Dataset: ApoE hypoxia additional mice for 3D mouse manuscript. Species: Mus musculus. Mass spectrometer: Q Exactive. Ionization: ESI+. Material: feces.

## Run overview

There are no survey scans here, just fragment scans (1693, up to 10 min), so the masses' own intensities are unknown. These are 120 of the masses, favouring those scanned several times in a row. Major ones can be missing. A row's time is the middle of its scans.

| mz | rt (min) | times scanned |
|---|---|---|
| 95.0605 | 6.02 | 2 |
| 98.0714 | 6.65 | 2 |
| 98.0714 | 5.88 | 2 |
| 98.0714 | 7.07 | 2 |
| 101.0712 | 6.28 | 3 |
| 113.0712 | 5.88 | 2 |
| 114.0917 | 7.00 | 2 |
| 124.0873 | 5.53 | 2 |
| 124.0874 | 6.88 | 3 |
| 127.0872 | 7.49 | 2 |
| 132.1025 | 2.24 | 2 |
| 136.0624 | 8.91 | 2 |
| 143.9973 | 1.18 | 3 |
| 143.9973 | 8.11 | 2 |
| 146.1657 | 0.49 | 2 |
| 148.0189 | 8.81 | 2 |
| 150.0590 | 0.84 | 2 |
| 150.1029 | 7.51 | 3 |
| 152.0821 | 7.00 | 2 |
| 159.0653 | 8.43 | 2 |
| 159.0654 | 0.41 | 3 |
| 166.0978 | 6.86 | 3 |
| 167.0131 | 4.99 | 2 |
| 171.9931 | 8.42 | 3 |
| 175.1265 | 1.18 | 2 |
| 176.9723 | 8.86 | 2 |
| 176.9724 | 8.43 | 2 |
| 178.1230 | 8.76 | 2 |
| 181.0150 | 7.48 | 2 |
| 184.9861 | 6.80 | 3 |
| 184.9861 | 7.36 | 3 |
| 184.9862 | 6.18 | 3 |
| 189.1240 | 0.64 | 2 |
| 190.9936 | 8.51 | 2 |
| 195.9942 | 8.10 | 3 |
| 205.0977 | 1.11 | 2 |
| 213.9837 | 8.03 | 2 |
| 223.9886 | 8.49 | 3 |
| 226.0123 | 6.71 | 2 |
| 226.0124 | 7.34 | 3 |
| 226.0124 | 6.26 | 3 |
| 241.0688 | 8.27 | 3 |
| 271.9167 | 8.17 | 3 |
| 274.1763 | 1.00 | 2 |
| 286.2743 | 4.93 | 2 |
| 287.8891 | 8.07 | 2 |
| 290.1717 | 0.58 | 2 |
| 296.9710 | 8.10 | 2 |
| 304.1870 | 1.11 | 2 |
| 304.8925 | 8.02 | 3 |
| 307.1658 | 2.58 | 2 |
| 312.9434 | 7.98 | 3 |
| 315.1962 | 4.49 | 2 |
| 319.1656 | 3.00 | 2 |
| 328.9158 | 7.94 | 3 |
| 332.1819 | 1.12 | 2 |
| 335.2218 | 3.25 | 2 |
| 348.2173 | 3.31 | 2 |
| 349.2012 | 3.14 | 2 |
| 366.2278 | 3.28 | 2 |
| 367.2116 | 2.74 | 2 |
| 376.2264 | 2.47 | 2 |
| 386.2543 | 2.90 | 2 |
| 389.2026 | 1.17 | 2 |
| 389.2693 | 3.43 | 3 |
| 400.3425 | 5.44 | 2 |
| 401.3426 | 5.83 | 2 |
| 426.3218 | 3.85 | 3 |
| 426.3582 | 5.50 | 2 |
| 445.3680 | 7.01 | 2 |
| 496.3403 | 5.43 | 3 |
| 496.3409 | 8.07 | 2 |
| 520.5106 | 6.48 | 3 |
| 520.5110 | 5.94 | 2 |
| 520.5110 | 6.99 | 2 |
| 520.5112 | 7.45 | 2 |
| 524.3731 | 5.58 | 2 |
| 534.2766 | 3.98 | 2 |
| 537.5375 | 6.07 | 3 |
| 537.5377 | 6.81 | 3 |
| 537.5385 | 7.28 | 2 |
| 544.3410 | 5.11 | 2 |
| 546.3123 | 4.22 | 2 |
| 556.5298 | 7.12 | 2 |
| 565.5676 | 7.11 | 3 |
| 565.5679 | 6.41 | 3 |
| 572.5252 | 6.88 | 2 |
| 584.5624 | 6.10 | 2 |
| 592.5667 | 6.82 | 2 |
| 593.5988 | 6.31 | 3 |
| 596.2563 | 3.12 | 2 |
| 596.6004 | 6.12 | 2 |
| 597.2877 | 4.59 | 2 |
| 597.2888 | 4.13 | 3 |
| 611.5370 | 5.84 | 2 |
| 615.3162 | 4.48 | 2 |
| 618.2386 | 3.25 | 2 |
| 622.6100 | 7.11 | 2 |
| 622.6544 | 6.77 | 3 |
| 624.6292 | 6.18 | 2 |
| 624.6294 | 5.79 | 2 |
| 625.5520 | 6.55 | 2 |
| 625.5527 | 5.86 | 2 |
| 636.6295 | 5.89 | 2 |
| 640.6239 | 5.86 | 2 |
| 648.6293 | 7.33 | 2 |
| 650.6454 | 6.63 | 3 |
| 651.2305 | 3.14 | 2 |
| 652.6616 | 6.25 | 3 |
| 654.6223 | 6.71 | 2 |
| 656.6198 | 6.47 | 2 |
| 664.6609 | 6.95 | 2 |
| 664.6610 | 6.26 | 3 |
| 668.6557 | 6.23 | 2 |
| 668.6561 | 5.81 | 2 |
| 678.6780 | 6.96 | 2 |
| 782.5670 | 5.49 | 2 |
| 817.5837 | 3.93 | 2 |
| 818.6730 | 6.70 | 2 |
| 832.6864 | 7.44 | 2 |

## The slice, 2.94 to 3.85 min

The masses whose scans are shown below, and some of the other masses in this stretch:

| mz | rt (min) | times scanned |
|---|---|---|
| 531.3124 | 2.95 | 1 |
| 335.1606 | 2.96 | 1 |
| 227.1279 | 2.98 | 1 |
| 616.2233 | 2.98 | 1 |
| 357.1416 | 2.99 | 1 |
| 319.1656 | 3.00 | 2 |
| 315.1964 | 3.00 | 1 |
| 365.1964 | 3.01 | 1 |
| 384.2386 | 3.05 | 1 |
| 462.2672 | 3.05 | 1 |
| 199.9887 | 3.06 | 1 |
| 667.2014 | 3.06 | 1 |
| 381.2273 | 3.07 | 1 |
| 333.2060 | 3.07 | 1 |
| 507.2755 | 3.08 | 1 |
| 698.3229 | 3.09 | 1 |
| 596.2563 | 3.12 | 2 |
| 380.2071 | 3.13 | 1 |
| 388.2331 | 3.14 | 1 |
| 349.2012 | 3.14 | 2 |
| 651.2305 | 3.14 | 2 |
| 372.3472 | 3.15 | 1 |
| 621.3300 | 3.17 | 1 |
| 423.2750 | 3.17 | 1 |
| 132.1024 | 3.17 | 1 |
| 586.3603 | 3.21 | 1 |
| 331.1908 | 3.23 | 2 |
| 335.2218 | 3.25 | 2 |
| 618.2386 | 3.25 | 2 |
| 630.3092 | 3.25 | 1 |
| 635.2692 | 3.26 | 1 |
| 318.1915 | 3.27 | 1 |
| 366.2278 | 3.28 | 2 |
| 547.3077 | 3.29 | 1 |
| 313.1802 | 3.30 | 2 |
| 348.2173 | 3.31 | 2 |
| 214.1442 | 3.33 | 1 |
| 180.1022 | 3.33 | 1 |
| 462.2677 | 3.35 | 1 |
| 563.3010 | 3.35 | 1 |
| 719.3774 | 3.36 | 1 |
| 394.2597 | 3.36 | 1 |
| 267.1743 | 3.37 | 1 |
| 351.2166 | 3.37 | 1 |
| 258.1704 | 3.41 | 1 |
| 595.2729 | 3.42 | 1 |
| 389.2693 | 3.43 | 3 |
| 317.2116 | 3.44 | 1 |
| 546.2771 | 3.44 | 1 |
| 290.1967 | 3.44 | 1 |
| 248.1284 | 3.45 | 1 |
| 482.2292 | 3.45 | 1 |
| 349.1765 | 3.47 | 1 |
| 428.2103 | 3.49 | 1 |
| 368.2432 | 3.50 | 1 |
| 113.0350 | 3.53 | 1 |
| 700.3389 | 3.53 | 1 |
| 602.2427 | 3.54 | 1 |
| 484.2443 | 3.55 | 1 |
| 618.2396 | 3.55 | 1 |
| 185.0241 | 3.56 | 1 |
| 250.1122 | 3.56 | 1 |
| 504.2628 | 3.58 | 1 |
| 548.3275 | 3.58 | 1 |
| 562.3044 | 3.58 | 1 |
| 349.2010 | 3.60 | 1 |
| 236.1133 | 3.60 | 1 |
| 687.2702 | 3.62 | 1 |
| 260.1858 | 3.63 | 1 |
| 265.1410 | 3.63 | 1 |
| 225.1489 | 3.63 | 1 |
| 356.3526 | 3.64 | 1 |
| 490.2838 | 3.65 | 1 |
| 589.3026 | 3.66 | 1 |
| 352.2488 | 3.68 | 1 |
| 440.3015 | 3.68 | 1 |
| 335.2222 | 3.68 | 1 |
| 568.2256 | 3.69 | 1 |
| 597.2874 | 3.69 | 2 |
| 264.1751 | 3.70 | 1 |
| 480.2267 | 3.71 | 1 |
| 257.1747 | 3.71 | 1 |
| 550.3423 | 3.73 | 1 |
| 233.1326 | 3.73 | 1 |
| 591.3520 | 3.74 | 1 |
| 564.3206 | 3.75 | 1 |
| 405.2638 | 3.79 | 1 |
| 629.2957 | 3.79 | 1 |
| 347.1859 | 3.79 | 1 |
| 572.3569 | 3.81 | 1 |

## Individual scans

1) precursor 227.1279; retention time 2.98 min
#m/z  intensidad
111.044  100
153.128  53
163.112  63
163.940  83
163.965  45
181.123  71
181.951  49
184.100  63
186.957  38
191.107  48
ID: Mass differences fit 2 H2O to 191.107, CH2O2 to 181.123, CH2O2 + H2O to 163.112, C2H2O3 to 153.128. Fragments with one fitting formula: 163.112 C11H15O+, 153.128 C10H17O+, 111.044 C6H7O2+.

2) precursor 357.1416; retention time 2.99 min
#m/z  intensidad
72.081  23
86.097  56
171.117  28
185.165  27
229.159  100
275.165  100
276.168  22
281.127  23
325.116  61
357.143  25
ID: Tentative composition C17H22N2NaO5+. This ion alone may not settle the call.
Peak formulas, by exact mass:
  72.081: C4H10N+
  86.097: C5H12N+
  171.117: C13H15+
  229.159: C16H21O+
  281.127: C15H18N2NaO2+ (C2H4O3 lost)
  325.116: C16H18N2NaO4+ (CH4O lost)
  357.143: precursor

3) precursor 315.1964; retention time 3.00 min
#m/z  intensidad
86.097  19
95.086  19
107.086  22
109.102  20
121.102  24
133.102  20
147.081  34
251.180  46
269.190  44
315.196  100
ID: Mass differences fit CH2O2 to 269.190, CH2O2 + H2O to 251.180. Fragments with one fitting formula: 133.102 C10H13+, 121.102 C9H13+, 109.102 C8H13+, 107.086 C8H11+, 95.086 C7H11+, 86.097 C5H12N+.

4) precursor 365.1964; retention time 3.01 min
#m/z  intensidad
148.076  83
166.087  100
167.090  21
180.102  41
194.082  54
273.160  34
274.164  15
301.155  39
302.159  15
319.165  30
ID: Ion formula C20H29O6+; adduct and structure open. This scan alone may not settle the call. Much of the strong signal is not assigned to this ion.

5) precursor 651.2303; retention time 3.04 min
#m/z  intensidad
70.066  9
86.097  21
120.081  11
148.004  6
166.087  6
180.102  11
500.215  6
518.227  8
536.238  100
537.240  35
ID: Fragments with one fitting formula: 120.081 C8H10N+, 86.097 C5H12N+, 70.066 C4H8N+.

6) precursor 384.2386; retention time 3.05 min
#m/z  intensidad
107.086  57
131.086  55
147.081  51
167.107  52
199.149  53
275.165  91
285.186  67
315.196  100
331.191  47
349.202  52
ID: Ion formula C20H34NO6+; adduct and structure open.
Peak formulas, by exact mass:
  107.086: C8H11+
  131.086: C10H11+
  147.081: C10H11O+
  167.107: C10H15O2+
  199.149: C15H19+
  275.165: C17H23O3+
  285.186: C19H25O2+
  331.191: C20H27O4+ (2 H2O + NH3 lost)
  349.202: C20H29O5+ (H2O + NH3 lost)

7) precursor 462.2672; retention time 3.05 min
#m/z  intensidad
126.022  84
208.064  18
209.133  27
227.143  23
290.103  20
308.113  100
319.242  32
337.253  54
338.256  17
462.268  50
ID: Tentative composition C26H40NO4S+. Possibly formed in the source.
Peak formulas, by exact mass:
  126.022: C2H8NO3S+
  208.064: C7H14NO4S+
  209.133: C16H17+
  227.143: C16H19O+
  319.242: C24H31+
  337.253: C24H33O+
  462.268: precursor

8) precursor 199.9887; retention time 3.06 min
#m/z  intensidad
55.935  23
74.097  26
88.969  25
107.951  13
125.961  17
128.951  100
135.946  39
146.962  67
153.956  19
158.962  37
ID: Reads as inorganic or metal-containing ion.

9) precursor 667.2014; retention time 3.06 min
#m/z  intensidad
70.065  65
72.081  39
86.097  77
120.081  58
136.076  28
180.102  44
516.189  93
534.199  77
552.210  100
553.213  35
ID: Fragments with one fitting formula: 136.076 C8H10NO+, 120.081 C8H10N+, 86.097 C5H12N+, 72.081 C4H10N+, 70.065 C4H8N+.

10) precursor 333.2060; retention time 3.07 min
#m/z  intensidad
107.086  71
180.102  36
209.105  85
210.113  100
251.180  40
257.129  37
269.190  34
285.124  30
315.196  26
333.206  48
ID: Ion formula C20H29O4+; adduct and structure open.
Possible structures for C20H28O4 [M+H]+ (probability):
  CC(C)(O)c1ccc2c(c1)C(O)CC1C(C)(C(=O)O)CCCC21C (0.31)
  other (0.69)
Peak formulas, by exact mass:
  107.086: C8H11+
  251.180: C19H23+
  269.190: C19H25O+ (CH2O2 + H2O lost)
  315.196: C20H27O3+ (H2O lost)
  333.206: precursor

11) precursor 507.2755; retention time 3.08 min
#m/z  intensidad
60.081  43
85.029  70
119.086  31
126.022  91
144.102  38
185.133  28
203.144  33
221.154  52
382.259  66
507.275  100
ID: Likely formula C23H42N2O8S ([M+H]+, ion C23H43N2O8S+).
Possible structures for C23H42N2O8S [M+H]+ (probability):
  C[N+](C)(C)CC(CC(=O)[O-])OC(=O)CCCCCCCC=CCCCC(=O)NCCS(=O)(=O)O (in silico) (0.11)
  other (0.89)
Peak formulas, by exact mass:
  60.081: C3H10N+
  85.029: C4H5O2+
  119.086: C9H11+
  126.022: C2H8NO3S+
  144.102: C7H14NO2+
  185.133: C14H17+
  203.144: C14H19O+
  221.154: C14H21O2+
  382.259: C21H36NO5+
  507.275: precursor

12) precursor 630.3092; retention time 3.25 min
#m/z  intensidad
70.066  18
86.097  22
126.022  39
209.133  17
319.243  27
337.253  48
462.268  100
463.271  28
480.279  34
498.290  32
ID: Ion formula C26H52N3O10S2+; adduct and structure open. This ion alone may not settle the call.
Peak formulas, by exact mass:
  70.066: C4H8N+
  86.097: C5H12N+
  126.022: C2H8NO3S+

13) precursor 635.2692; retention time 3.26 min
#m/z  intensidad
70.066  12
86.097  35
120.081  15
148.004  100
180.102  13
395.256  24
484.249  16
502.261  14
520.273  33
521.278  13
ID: Fragments with one fitting formula: 120.081 C8H10N+, 86.097 C5H12N+, 70.066 C4H8N+.

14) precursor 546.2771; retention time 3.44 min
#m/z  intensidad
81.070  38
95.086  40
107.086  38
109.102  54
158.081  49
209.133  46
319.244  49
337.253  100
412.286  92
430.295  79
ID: Tentative composition C23H40N5O10+. The call may need more than this one scan.
Peak formulas, by exact mass:
  81.070: C6H9+
  95.086: C7H11+
  107.086: C8H11+
  109.102: C8H13+
  158.081: C7H12NO3+
  209.133: C16H17+
  337.253: C22H31N3+•

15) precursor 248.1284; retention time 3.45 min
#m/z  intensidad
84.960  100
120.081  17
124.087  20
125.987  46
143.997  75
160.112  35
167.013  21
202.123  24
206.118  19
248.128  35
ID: Tentative composition C14H18NO3+. Much of the strong signal is not assigned to this ion.

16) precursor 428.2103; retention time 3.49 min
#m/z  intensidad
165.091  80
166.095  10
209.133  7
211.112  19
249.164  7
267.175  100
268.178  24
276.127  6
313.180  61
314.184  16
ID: Ion formula C21H34NO6S+; adduct and structure open. This scan alone may not settle the call.
Peak formulas, by exact mass:
  165.091: C10H13O2+
  209.133: C16H17+
  211.112: C15H15O+
  249.164: C19H21+
  267.175: C19H23O+
  276.127: C12H22NO4S+
  313.180: C20H25O3+

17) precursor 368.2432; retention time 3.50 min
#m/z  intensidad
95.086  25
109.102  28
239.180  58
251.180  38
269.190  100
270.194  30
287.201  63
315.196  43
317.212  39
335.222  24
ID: Likely formula C20H30O5 ([M+NH4]+, ion C20H34NO5+).
Peak formulas, by exact mass:
  95.086: C7H11+
  109.102: C8H13+
  239.180: C18H23+
  251.180: C19H23+
  269.190: C19H25O+
  287.201: C19H27O2+
  315.196: C20H27O3+ (2 H2O + NH3 lost)

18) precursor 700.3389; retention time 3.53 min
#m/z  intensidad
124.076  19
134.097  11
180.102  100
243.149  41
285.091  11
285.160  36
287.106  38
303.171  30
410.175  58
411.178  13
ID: Likely formula C35H49N5O8S ([M+H]+, ion C35H50N5O8S+).
Possible structures for C35H49N5O8S [M+H]+ (probability):
  CCC1=C(C)C(Cc2[nH]c(Cc3[nH]c(CC4NC(=O)C(C)=C4CC)c(C)c3CCC(=O)O)c(CCC(=O)NCCS(=O)(=O)O)c2C)NC1=O (in silico) (0.06)
  CCC1=C(C)C(Cc2[nH]c(Cc3[nH]c(CC4NC(=O)C(C)=C4CC)c(C)c3CCC(=O)NCCS(=O)(=O)O)c(CCC(=O)O)c2C)NC1=O (in silico) (0.05)
  other (0.89)
Peak formulas, by exact mass:
  124.076: C7H10NO+
  134.097: C9H12N+
  180.102: C10H14NO2+
  243.149: C15H19N2O+
  285.091: C12H17N2O4S+
  287.106: C12H19N2O4S+
  303.171: C17H23N2O3+
  410.175: C19H28N3O5S+

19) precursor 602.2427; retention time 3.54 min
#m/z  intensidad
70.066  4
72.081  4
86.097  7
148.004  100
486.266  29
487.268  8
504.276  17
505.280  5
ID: taurodeoxycholic acid 3-sulfate, CC(CCC(=O)NCCS(=O)(=O)O)C1CCC2C3CCC4CC(OS(=O)(=O)O)CCC4(C)C3CC(O)C12C or a close isomer (C26H45NO9S2, [M+Na]+). Class: Steroids and steroid derivatives.
Possible structures for C26H45NO9S2 [M+Na]+ (probability):
  taurodeoxycholic acid 3-sulfate, CC(CCC(=O)NCCS(=O)(=O)O)C1CCC2C3CCC4CC(OS(=O)(=O)O)CCC4(C)C3CC(O)C12C (0.34)
  Taurochenodeoxycholic acid 3-sulfate, CC(CCC(=O)NCCS(=O)(=O)O)C1CCC2C3C(O)CC4CC(OS(=O)(=O)O)CCC4(C)C3CCC12C (0.08)
  Taurochenodeoxycholic acid 7-sulfate, CC(CCC(=O)NCCS(=O)(=O)O)C1CCC2C3C(OS(=O)(=O)O)CC4CC(O)CCC4(C)C3CCC12C (0.05)
  other (0.53)
Peak formulas, by exact mass:
  86.097: C5H12N+
  148.004: C2H7NNaO3S+
  486.266: C25H42O7S+•
  504.276: C26H43NNaO5S+ (H2O4S lost)

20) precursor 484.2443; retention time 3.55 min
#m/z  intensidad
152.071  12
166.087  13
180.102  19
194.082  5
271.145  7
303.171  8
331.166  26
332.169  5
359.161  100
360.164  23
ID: Likely formula C26H33N3O6 ([M+H]+, ion C26H34N3O6+). Class: Tetrapyrroles and derivatives.
Peak formulas, by exact mass:
  152.071: C8H10NO2+
  166.087: C9H12NO2+
  180.102: C10H14NO2+
  194.082: C10H12NO3+
  271.145: C16H19N2O2+
  303.171: C17H23N2O3+
  331.166: C18H23N2O4+
  359.161: C19H23N2O5+

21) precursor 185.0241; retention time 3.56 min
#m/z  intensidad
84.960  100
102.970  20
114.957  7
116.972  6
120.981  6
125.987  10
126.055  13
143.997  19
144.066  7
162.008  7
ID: Probably not a sample metabolite as such: calcium adduct ion, CaC5H9N2O3+.

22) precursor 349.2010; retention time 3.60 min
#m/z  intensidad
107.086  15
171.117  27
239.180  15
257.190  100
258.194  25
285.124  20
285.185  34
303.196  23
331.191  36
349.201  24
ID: Ion formula C20H29O5+; adduct and structure open.
Peak formulas, by exact mass:
  107.086: C8H11+
  171.117: C13H15+
  239.180: C18H23+
  257.190: C18H25O+ (C2H4O4 lost)
  285.185: C19H25O2+ (CH2O2 + H2O lost)
  303.196: C19H27O3+ (CH2O2 lost)
  331.191: C20H27O4+ (H2O lost)
  349.201: precursor

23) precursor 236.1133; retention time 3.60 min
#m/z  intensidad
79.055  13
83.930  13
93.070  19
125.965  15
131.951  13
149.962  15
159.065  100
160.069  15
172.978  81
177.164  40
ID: Likely triacetin, CC(=O)OCC(COC(C)=O)OC(C)=O or a close isomer (C9H14O6, [M+NH4]+). Much of the strong signal is not assigned to this ion.

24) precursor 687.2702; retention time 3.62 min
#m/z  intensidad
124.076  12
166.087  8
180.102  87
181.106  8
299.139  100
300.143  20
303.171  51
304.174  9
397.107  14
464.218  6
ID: Fragments with one fitting formula: 124.076 C7H10NO+. Candidate ion formulas, none certain: C33H43N4O10S+, score 0.15.

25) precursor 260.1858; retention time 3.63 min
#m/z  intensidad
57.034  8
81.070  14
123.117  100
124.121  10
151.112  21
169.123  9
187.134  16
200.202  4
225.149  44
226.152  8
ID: Likely formula C13H22O4 ([M+NH4]+, ion C13H26NO4+).
Peak formulas, by exact mass:
  57.034: C3H5O+
  81.070: C6H9+
  123.117: C9H15+
  151.112: C10H15O+
  169.123: C10H17O2+ (C3H9NO2 lost)
  187.134: C10H19O3+ (C3H7NO lost)
  225.149: C13H21O3+ (H2O + NH3 lost)

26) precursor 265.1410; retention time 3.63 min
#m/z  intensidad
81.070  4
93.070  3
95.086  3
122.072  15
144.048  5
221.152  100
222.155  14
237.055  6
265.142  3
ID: Comes out with scan 25, and together they fit one molecule, C13H22O4, as [M+NH4]+ there and [M+Na]+ here. That would make the ion C13H22NaO4+.
Peak formulas, by exact mass:
  221.152: C12H22NaO2+ (CO2 lost)
  265.142: precursor

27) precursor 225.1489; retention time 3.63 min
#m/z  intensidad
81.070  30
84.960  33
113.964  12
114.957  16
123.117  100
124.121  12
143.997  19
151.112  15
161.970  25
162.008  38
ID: Tentative composition C13H21O3+. This ion alone may not settle the call. Much of the strong signal is not assigned to this ion.

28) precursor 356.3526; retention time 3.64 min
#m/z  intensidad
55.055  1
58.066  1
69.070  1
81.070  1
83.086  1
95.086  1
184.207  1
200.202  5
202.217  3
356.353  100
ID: Tentative composition C22H46NO2+.
Peak formulas, by exact mass:
  55.055: C4H7+
  58.066: C3H8N+
  69.070: C5H9+
  81.070: C6H9+
  83.086: C6H11+
  95.086: C7H11+
  184.207: C12H26N+
  200.202: C12H26NO+
  202.217: C12H28NO+
  356.353: precursor

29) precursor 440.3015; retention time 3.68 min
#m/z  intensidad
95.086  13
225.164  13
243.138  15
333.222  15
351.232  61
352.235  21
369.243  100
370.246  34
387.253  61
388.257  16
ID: Likely formula C24H38O6 ([M+NH4]+, ion C24H42NO6+). Class: Steroids and steroid derivatives.
Possible structures for C24H38O6 [M+NH4]+ (probability):
  CC(CCC(=O)O)C1CCC2C3C(=O)C(O)C4CC(O)CCC4(C)C3CC(O)C12C (0.08)
  CC(CCC(=O)O)C1CCC2C3C(O)CC4CC(O)CCC4(C)C3C(O)C(=O)C12C (0.05)
  other (0.87)
Peak formulas, by exact mass:
  95.086: C7H11+
  225.164: C17H21+
  351.232: C24H31O2+
  369.243: C24H33O3+
  387.253: C24H35O4+ (2 H2O + NH3 lost)

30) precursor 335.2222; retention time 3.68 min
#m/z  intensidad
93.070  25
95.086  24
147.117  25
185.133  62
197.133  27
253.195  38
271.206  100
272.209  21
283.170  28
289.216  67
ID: Ion formula C20H31O4+; adduct and structure open.
Peak formulas, by exact mass:
  93.070: C7H9+
  95.086: C7H11+
  147.117: C11H15+
  185.133: C14H17+
  253.195: C19H25+
  271.206: C19H27O+ (CH2O2 + H2O lost)
  283.170: C19H23O2+
  289.216: C19H29O2+ (CH2O2 lost)

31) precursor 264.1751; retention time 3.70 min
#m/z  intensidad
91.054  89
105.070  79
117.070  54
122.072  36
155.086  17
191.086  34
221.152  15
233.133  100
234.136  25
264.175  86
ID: Likely Nortriptyline, CNCCC=C1c2ccccc2CCc2ccccc21 (C19H21N, [M+H]+).
Possible structures for C19H21N [M+H]+ (probability):
  Nortriptyline, CNCCC=C1c2ccccc2CCc2ccccc21 (0.72)
  other (0.28)
Peak formulas, by exact mass:
  91.054: C7H7+ benzyl/tropylium
  105.070: C8H9+
  117.070: C9H9+
  155.086: C12H11+
  191.086: C15H11+ (C4H11N lost)
  233.133: C18H17+ (CH5N lost)
  264.175: precursor

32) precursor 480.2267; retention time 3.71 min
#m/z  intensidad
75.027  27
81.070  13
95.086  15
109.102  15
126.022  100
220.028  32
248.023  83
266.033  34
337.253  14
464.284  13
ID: Tentative composition C21H38NO9S+.
Peak formulas, by exact mass:
  75.027: C3H7S+
  81.070: C6H9+
  95.086: C7H11+
  109.102: C8H13+
  220.028: C7H10NO5S+
  248.023: C8H10NO6S+
  266.033: C8H12NO7S+

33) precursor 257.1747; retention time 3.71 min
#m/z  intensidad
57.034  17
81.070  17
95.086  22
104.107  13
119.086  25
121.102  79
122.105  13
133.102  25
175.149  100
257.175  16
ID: Likely formula C14H24O4 ([M+H]+, ion C14H25O4+).
Peak formulas, by exact mass:
  57.034: C3H5O+
  81.070: C6H9+
  95.086: C7H11+
  119.086: C9H11+
  121.102: C9H13+
  133.102: C10H13+
  175.149: C13H19+
  257.175: precursor

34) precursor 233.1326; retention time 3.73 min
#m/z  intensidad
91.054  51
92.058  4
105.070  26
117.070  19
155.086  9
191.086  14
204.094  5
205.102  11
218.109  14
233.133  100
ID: Ion formula C18H17+; adduct and structure open.
Peak formulas, by exact mass:
  91.054: C7H7+
  105.070: C8H9+
  117.070: C9H9+
  155.086: C12H11+ (C6H6 lost)
  191.086: C15H11+ (C3H6 lost)
  205.102: C16H13+ (C2H4 lost)
  218.109: C17H14+•
  233.133: precursor

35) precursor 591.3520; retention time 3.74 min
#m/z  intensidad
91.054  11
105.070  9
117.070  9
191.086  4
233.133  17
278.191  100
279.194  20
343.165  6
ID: Fragments with one fitting formula: 117.070 C9H9+, 105.070 C8H9+, 91.054 C7H7+.

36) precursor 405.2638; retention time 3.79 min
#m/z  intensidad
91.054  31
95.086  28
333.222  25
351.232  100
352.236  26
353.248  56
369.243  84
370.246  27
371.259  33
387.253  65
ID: Likely formula C24H36O5 ([M+H]+, ion C24H37O5+). Class: Steroids and steroid derivatives.
Possible structures for C24H36O5 [M+H]+ (probability):
  12alpha-hydroxy-3,7-diketocholanic acid, CC(CCC(=O)O)C1CCC2C3C(=O)CC4CC(=O)CCC4(C)C3CC(O)C12C (0.15)
  3alpha,12alpha-Dihydroxy-6-oxo-5beta-chol-7-en-24-oic Acid, CC(CCC(=O)O)C1CCC2C3=CC(=O)C4CC(O)CCC4(C)C3CC(O)C21C (0.09)
  6,7-diketolithocholic acid, CC(CCC(=O)O)C1CCC2C3C(=O)C(=O)C4CC(O)CCC4(C)C3CCC12C (0.04)
  3alpha-Hydroxy-1,7-dioxo-5beta-cholan-24-oic Acid, CC(CCC(=O)O)C1CCC2C3C(=O)CC4CC(O)CC(=O)C4(C)C3CCC12C (0.04)
  2beta,3beta-Dihydroxy-6-oxo-5alpha-chol-7-en-24-oic acid, CC(CCC(=O)O)C1CCC2C3=CC(=O)C4CC(O)C(O)CC4(C)C3CCC21C (0.03)
  other (0.65)
Peak formulas, by exact mass:
  91.054: C7H7+
  95.086: C7H11+
  333.222: C24H29O+
  351.232: C24H31O2+ (3 H2O lost)
  369.243: C24H33O3+ (2 H2O lost)
  387.253: C24H35O4+ (H2O lost)

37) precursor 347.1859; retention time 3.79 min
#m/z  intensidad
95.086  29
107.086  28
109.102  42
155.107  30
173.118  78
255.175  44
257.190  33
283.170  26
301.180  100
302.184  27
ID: Ion formula C20H27O5+; adduct and structure open.
Peak formulas, by exact mass:
  95.086: C7H11+
  107.086: C8H11+
  109.102: C8H13+
  155.107: C9H15O2+
  173.118: C9H17O3+
  255.175: C18H23O+ (C2H4O4 lost)
  257.190: C18H25O+ (C2H2O4 lost)
  283.170: C19H23O2+ (CH2O2 + H2O lost)
  301.180: C19H25O3+ (CH2O2 lost)

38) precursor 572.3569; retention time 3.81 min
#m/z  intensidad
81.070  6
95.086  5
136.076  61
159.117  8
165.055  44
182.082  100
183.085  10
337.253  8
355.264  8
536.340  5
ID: Likely formula C33H49NO7 ([M+H]+, ion C33H50NO7+). Class: Steroids and steroid derivatives.
Peak formulas, by exact mass:
  81.070: C6H9+
  95.086: C7H11+
  136.076: C8H10NO+
  159.117: C12H15+
  165.055: C9H9O3+
  182.082: C9H12NO3+
  337.253: C24H33O+
  355.264: C24H35O2+
  536.340: C33H46NO5+ (2 H2O lost)

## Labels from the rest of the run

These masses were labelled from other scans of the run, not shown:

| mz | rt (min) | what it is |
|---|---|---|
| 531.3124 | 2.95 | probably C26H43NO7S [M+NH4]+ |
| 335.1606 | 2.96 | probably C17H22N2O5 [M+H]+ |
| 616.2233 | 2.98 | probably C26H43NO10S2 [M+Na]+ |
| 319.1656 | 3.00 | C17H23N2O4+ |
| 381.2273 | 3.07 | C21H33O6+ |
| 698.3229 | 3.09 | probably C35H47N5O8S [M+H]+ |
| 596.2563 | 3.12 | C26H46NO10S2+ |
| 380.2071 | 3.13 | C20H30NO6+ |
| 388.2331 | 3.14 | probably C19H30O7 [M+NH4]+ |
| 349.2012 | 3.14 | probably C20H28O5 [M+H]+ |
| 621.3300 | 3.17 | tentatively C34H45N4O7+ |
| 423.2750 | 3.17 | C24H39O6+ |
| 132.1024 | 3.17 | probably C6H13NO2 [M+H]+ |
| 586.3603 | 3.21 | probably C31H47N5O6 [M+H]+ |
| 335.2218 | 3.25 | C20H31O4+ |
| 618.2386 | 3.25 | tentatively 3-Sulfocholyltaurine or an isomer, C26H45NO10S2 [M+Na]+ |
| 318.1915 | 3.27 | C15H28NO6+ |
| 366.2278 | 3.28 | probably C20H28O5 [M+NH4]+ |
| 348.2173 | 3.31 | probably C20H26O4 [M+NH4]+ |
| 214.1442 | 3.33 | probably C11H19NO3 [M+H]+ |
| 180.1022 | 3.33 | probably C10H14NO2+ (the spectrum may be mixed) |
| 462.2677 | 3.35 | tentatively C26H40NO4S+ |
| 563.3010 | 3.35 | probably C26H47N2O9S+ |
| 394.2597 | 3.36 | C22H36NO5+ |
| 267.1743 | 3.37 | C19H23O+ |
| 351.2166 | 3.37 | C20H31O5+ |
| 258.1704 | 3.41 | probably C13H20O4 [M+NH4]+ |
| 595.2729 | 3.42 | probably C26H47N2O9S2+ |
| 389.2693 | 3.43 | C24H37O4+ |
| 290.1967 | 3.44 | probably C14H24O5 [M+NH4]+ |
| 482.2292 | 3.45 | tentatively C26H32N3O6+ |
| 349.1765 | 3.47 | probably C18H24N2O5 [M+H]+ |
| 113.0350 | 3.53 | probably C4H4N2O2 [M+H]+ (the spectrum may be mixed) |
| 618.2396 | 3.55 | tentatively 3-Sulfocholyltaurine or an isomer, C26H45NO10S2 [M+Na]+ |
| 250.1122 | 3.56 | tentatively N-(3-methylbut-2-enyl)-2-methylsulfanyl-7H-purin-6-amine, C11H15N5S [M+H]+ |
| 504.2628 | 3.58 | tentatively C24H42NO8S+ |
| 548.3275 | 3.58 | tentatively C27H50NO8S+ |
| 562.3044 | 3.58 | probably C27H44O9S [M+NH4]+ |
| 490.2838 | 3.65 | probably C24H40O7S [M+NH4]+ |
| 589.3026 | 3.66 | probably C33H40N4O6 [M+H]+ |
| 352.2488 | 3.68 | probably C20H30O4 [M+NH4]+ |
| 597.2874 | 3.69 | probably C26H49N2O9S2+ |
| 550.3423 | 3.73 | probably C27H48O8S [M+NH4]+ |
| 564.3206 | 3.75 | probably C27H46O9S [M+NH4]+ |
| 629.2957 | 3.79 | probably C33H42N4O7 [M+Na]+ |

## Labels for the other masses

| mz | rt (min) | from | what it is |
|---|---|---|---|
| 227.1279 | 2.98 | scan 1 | unlabelled |
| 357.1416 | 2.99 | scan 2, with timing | probably [M+Na]+ of the molecule that gives 335.1606 (C17H22N2O5) |
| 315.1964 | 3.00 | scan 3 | unlabelled |
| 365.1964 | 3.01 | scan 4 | probably C20H29O6+ (the spectrum may be mixed) |
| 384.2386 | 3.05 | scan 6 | C20H34NO6+ |
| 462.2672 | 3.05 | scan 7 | tentatively C26H40NO4S+ |
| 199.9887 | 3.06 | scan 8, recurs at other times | probably an inorganic or metal-containing ion (perhaps background, or a peak's tail) |
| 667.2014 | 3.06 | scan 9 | unlabelled |
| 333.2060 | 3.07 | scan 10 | C20H29O4+ |
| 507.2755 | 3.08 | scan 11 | probably C23H42N2O8S [M+H]+ |
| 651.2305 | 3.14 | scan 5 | unlabelled |
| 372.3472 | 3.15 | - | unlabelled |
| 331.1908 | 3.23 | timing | probably [M+H-H2O]+ of the molecule that gives 366.2278 (C20H28O5) |
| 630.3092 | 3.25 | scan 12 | probably C26H52N3O10S2+ |
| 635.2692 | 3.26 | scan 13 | unlabelled |
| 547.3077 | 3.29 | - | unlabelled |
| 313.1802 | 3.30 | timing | probably [M+H-2H2O]+ of the molecule that gives 366.2278 (C20H28O5) |
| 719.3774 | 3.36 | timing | probably [2M+Na]+ of the molecule that gives 366.2278 (C20H28O5) |
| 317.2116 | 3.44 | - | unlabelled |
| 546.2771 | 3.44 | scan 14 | tentatively C23H40N5O10+ |
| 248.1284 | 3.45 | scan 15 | tentatively C14H18NO3+ (the spectrum may be mixed) |
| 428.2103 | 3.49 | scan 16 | probably C21H34NO6S+ |
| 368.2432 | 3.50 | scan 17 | probably C20H30O5 [M+NH4]+ |
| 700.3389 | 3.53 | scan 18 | probably C35H49N5O8S [M+H]+ |
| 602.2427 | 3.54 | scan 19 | taurodeoxycholic acid 3-sulfate or an isomer, C26H45NO9S2 [M+Na]+ |
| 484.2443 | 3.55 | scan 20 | probably C26H33N3O6 [M+H]+ |
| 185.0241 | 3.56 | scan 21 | probably a calcium adduct ion |
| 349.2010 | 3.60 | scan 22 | C20H29O5+ |
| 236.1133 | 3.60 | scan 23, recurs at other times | likely triacetin or an isomer, C9H14O6 [M+NH4]+ (the spectrum may be mixed) (perhaps background, or a peak's tail) |
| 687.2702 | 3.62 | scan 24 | unlabelled |
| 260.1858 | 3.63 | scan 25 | probably C13H22O4 [M+NH4]+ |
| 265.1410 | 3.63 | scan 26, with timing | probably [M+Na]+ of the molecule that gives 260.1858 (C13H22O4) |
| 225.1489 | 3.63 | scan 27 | tentatively C13H21O3+ (the spectrum may be mixed) |
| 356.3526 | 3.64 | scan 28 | tentatively C22H46NO2+ |
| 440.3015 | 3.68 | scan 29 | probably C24H38O6 [M+NH4]+ |
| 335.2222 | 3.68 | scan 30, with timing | probably [M+H]+ of the molecule that gives 352.2488 (C20H30O4) |
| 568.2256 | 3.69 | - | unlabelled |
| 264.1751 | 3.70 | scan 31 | likely Nortriptyline, C19H21N [M+H]+ |
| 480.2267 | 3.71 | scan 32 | tentatively C21H38NO9S+ |
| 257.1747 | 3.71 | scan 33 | probably C14H24O4 [M+H]+ |
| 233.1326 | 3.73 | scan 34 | C18H17+ |
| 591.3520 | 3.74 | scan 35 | unlabelled |
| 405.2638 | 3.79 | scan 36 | probably C24H36O5 [M+H]+ |
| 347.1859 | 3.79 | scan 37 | C20H27O5+ |
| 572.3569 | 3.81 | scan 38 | probably C33H49NO7 [M+H]+ |

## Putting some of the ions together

- At 2.96 min, 2 masses probably come from one molecule, C17H22N2O5: 335.1606 [M+H]+ and 357.1416 [M+Na]+.
- At 3.28 min, 4 masses probably come from one molecule, C20H28O5: 366.2278 [M+NH4]+, 331.1908 [M+H-H2O]+, 313.1802 [M+H-2H2O]+ and 719.3774 [2M+Na]+.
- At 3.63 min, 2 masses probably come from one molecule, C13H22O4: 260.1858 [M+NH4]+ and 265.1410 [M+Na]+.
- At 3.68 min, 2 masses probably come from one molecule, C20H30O4: 352.2488 [M+NH4]+ and 335.2222 [M+H]+.